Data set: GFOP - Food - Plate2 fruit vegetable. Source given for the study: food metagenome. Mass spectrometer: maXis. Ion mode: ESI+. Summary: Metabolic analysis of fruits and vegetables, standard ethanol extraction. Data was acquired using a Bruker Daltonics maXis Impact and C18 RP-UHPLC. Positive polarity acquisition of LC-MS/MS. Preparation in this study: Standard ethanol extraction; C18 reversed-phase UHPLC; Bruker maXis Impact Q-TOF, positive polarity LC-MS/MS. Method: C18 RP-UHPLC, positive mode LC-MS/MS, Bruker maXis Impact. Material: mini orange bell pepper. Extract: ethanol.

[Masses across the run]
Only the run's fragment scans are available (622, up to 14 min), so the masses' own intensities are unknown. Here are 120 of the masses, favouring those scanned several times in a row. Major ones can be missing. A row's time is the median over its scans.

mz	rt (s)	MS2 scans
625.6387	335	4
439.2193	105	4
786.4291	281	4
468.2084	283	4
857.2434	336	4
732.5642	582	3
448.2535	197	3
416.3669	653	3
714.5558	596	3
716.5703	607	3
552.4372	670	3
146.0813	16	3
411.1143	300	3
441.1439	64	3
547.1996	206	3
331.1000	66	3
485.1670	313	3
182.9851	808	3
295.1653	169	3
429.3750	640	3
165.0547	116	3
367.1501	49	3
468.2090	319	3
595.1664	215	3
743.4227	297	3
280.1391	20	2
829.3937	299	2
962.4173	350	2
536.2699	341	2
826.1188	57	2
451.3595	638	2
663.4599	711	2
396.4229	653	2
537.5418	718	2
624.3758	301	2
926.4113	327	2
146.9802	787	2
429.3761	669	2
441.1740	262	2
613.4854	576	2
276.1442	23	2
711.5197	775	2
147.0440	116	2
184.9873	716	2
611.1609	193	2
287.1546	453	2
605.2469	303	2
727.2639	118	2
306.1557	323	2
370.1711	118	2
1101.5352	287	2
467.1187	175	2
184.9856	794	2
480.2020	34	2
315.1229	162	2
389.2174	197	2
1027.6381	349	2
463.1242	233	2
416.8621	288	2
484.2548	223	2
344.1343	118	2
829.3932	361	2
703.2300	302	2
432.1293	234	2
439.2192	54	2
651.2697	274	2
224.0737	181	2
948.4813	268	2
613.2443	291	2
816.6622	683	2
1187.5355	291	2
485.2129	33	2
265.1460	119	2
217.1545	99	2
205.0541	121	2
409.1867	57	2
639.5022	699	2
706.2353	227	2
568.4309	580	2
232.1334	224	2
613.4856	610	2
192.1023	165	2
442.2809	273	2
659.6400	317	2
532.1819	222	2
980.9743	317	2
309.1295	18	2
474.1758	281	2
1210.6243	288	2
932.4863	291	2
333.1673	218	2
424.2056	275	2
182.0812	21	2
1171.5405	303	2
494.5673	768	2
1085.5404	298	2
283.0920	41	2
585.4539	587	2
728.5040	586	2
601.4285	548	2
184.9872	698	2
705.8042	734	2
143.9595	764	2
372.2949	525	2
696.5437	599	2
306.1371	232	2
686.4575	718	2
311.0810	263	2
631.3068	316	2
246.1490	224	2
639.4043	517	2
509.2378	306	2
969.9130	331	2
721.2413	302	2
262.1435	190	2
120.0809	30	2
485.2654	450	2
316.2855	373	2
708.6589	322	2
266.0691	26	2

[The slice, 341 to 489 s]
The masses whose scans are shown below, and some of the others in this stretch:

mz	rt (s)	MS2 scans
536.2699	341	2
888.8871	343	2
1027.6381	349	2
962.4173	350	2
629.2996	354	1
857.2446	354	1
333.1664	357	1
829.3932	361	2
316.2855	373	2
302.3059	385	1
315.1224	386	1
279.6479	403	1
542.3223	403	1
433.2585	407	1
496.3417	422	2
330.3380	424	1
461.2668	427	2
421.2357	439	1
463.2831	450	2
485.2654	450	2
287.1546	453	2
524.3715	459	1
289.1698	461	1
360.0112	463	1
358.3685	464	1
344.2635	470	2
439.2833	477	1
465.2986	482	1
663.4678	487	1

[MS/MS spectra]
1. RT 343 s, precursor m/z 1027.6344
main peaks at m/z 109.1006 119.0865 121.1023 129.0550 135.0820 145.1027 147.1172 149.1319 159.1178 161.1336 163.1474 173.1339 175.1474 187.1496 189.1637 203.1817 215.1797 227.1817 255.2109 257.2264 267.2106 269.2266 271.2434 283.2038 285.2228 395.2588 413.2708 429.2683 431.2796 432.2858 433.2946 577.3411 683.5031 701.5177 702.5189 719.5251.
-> Fragments with one fitting formula: 159.1178 C12H15+, 147.1172 C11H15+, 129.0550 C6H9O3+. No confident formula. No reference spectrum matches.

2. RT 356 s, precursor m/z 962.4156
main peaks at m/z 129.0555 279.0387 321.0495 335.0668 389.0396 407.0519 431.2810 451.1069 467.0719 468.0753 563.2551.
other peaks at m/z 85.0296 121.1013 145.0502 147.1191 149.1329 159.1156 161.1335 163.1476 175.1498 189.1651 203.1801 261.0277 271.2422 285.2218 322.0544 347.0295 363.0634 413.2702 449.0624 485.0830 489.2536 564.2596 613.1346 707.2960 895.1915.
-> Fragments with one fitting formula: 161.1335 C12H17+, 149.1329 C11H17+, 129.0555 C6H9O3+, 121.1013 C9H13+. No confident formula. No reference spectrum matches.

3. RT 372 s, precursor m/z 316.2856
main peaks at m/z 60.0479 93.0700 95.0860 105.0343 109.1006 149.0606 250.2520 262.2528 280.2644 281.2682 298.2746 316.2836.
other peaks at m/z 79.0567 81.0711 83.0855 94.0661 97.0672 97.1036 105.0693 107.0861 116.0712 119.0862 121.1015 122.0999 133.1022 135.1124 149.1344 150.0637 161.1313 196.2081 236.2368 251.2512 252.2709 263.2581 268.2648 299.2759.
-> Likely formula C18H37NO3 ([M+H]+, ion C18H38NO3+).
Peak formulas, by exact mass: 316.2836 = C18H38NO3+ precursor; 298.2746 = C18H36NO2+ (H2O lost); 280.2644 = C18H34NO+ (2 H2O lost); 268.2648 = C17H34NO+ (CH4O2 lost); 262.2528 = C18H32N+ (3 H2O lost); 236.2368 = C16H30N+; 133.1022 = C10H13+; 121.1015 = C9H13+; 119.0862 = C9H11+; 116.0712 = C5H10NO2+; 109.1006 = C8H13+; 107.0861 = C8H11+; 105.0693 = C8H9+; 95.0860 = C7H11+; 94.0661 = C6H8N+; 93.0700 = C7H9+; 83.0855 = C6H11+
Chance of each structure for C18H37NO3 [M+H]+: 0.16 Prosopine, CC(O)CCCCCCCCCCC1CCC(O)C(CO)N1; 0.84 something else

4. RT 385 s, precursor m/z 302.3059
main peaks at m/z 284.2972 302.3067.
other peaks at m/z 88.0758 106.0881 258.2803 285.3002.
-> Ion formula C18H40NO2+; adduct and structure open. This scan alone may not settle the call.

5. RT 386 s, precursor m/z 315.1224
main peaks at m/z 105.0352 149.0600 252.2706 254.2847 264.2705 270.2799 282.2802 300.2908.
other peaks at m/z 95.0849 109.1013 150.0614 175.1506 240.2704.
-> Ion formula probably C18H19O5+. Much of the strong signal is not assigned to this ion.

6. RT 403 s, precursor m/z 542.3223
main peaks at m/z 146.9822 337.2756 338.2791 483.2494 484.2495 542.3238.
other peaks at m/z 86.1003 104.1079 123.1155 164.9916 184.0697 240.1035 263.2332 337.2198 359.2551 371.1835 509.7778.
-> Likely formula C26H50NO7P ([M+Na]+, ion C26H50NNaO7P+).
Peak formulas, by exact mass: 542.3238 = C26H50NNaO7P+ precursor; 483.2494 = C23H41NaO7P+ (C3H9N lost); 359.2551 = C21H36NaO3+; 337.2756 = C21H37O3+; 146.9822 = C2H5NaO4P+; 104.1079 = C5H14NO+

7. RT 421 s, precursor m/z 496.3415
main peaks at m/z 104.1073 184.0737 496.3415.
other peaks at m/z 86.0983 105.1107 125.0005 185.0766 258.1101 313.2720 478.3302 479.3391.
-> LPC 16:0, C24H50NO7P, [M+H]+; lysophosphatidylcholine by its class-specific fragments.
Peak formulas, by exact mass: 496.3415 = C24H51NO7P+ precursor; 478.3302 = C24H49NO6P+ (H2O lost); 184.0737 = C5H15NO4P+; 125.0005 = C2H6O4P+; 104.1073 = C5H14NO+

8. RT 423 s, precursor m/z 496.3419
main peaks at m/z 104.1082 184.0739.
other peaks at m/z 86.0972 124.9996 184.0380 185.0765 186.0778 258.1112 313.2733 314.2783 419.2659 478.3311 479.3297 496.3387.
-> Level 3: LPC 16:0 | C24H50NO7P | [M+H]+. The spectrum gives chain length, not branching or attachment site.
Peak formulas, by exact mass: 496.3387 = C24H51NO7P+ precursor; 478.3311 = C24H49NO6P+ (H2O lost); 313.2733 = C19H37O3+; 184.0739 = C5H15NO4P+; 124.9996 = C2H6O4P+; 104.1082 = C5H14NO+; 86.0972 = C5H12N+

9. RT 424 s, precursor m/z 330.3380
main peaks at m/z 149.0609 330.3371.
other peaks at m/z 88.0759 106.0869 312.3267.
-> Ion formula C20H44NO2+; adduct and structure open.

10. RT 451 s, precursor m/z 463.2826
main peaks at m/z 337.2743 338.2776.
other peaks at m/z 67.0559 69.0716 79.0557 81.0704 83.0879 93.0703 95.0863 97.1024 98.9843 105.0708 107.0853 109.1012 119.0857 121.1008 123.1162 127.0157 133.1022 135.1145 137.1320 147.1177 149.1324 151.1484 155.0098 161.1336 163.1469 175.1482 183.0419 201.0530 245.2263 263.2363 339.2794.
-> Tentatively CCCCCC=CCC=CCCCCCCCC(=O)OCC(O)COP(=O)(O)OCC or a related isomer (C23H43O7P, [M+H]+).
Peak formulas, by exact mass: 337.2743 = C21H37O3+; 201.0530 = C5H14O6P+; 183.0419 = C5H12O5P+; 155.0098 = C3H8O5P+; 127.0157 = C2H8O4P+; 109.1012 = C8H13+; 98.9843 = H4O4P+; 95.0863 = C7H11+; 81.0704 = C6H9+
Chance of each structure for C23H43O7P [M+H]+: 0.41 CCCCCC=CCC=CCCCCCCCC(=O)OCC(O)COP(=O)(O)OCC; 0.05 CCCCCC=CCC=CCCCCCCCC(=O)OC(CO)COP(=O)(O)OCC (in silico); 0.54 something else

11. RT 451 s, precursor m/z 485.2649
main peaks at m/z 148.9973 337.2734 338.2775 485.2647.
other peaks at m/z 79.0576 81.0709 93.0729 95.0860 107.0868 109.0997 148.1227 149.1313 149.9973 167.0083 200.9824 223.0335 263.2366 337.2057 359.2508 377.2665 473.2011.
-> Elutes with scan 10, and together they fit one molecule, C23H43O7P, as [M+H]+ there and [M+Na]+ here. Tentatively CCCCCC=CCC=CCCCCCCCC(=O)OCC(O)COP(=O)(O)OCC or a related isomer (C23H43O7P, [M+Na]+). Class: Glycerophospholipids.
Peak formulas, by exact mass: 485.2647 = C23H43NaO7P+ precursor; 377.2665 = C21H38NaO4+; 337.2734 = C21H37O3+; 263.2366 = C18H31O+; 148.9973 = C2H7NaO4P+; 95.0860 = C7H11+; 81.0709 = C6H9+
Chance of each structure for C23H43O7P [M+Na]+: 0.35 CCCCCC=CCC=CCCCCCCCC(=O)OCC(O)COP(=O)(O)OCC; 0.07 CCCCCC=CCC=CCCCCCCCC(=O)OCC(O)COP(=O)(OC)OC (in silico); 0.58 something else

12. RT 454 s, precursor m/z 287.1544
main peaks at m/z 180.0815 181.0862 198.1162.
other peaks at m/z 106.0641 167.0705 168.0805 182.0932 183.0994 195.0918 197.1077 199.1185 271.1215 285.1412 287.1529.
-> Candidate ion formulas, none certain: C20H19N2+, score 0.90. If right, neutral C20H18N2, [M+H]+. Under C20H19N2+: peaks explained: 197.1077 C13H13N2+, 180.0815 C13H10N+. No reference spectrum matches.

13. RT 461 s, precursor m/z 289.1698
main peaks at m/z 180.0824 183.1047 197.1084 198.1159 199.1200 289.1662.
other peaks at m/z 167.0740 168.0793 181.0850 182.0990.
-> [M+H]+ of C20H20N2; best candidate, uncertain: DTPD, Cc1ccccc1Nc1ccc(Nc2ccccc2C)cc1.
Peak formulas, by exact mass: 198.1159 = C13H14N2+•; 197.1084 = C13H13N2+ (C7H8 lost); 183.1047 = C13H13N+•
Chance of each structure for C20H20N2 [M+H]+: 0.68 DTPD, Cc1ccccc1Nc1ccc(Nc2ccccc2C)cc1; 0.08 1-N,4-N-bis(4-methylphenyl)benzene-1,4-diamine, Cc1ccc(Nc2ccc(Nc3ccc(C)cc3)cc2)cc1; 0.03 1-N,4-N-bis(3-methylphenyl)benzene-1,4-diamine, Cc1cccc(Nc2ccc(Nc3cccc(C)c3)cc2)c1; 0.21 something else

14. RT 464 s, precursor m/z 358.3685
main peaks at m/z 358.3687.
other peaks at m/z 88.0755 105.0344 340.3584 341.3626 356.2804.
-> Likely formula C22H47NO2 ([M+H]+, ion C22H48NO2+).
Peak formulas, by exact mass: 358.3687 = C22H48NO2+ precursor; 340.3584 = C22H46NO+ (H2O lost); 88.0755 = C4H10NO+
Chance of each structure for C22H44O2 [M+NH4]+: 0.17 behenic-acid, CCCCCCCCCCCCCCCCCCCCCC(=O)O; 0.03 Butyl stearate, CCCCCCCCCCCCCCCCCC(=O)OCCCC; 0.80 something else

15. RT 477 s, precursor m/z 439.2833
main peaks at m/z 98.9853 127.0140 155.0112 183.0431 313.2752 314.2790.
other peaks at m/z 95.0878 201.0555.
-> Likely formula C21H43O7P ([M+H]+, ion C21H44O7P+). Another ion of the same compound would help confirm this.
Peak formulas, by exact mass: 313.2752 = C19H37O3+; 155.0112 = C3H8O5P+; 98.9853 = H4O4P+

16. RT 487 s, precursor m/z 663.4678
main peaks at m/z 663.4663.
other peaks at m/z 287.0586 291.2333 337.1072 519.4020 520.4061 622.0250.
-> Ion formula probably C33H68NaO11+. Another ion of the same compound would help confirm this.

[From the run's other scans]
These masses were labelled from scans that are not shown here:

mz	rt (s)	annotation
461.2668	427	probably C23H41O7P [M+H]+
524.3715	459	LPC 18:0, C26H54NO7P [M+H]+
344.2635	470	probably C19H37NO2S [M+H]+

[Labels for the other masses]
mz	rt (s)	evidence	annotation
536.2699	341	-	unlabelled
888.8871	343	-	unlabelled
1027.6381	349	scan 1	unlabelled
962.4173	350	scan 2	unlabelled
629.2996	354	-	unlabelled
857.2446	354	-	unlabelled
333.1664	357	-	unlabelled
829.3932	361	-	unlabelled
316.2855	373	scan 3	probably C18H37NO3 [M+H]+
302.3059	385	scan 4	probably C18H40NO2+
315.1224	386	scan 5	tentatively C18H19O5+ (the spectrum may be mixed)
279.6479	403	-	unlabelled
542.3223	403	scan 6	probably C26H50NO7P [M+Na]+
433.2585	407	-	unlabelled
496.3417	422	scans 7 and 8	LPC 16:0, C24H50NO7P [M+H]+
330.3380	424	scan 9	probably C20H44NO2+
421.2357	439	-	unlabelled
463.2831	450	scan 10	tentatively CCCCCC=CCC=CCCCCCCCC(=O)OCC(O)COP(=O)(O)OCC or an isomer, C23H43O7P [M+H]+
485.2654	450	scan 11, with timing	probably [M+Na]+ of the molecule that gives 463.2831 (tentatively CCCCCC=CCC=CCCCCCCCC(=O)OCC(O)COP(=O)(O)OCC or an isomer)
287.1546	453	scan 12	unlabelled
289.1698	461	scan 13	tentatively DTPD, C20H20N2 [M+H]+, usually a lab contaminant
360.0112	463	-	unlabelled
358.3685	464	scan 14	probably C22H47NO2 [M+H]+
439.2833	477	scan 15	probably C21H43O7P [M+H]+
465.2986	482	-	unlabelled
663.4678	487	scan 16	tentatively C33H68NaO11+

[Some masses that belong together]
- At 450 s, 2 masses probably come from one molecule, tentatively CCCCCC=CCC=CCCCCCCCC(=O)OCC(O)COP(=O)(O)OCC or an isomer (C23H43O7P): 463.2831 [M+H]+ and 485.2654 [M+Na]+.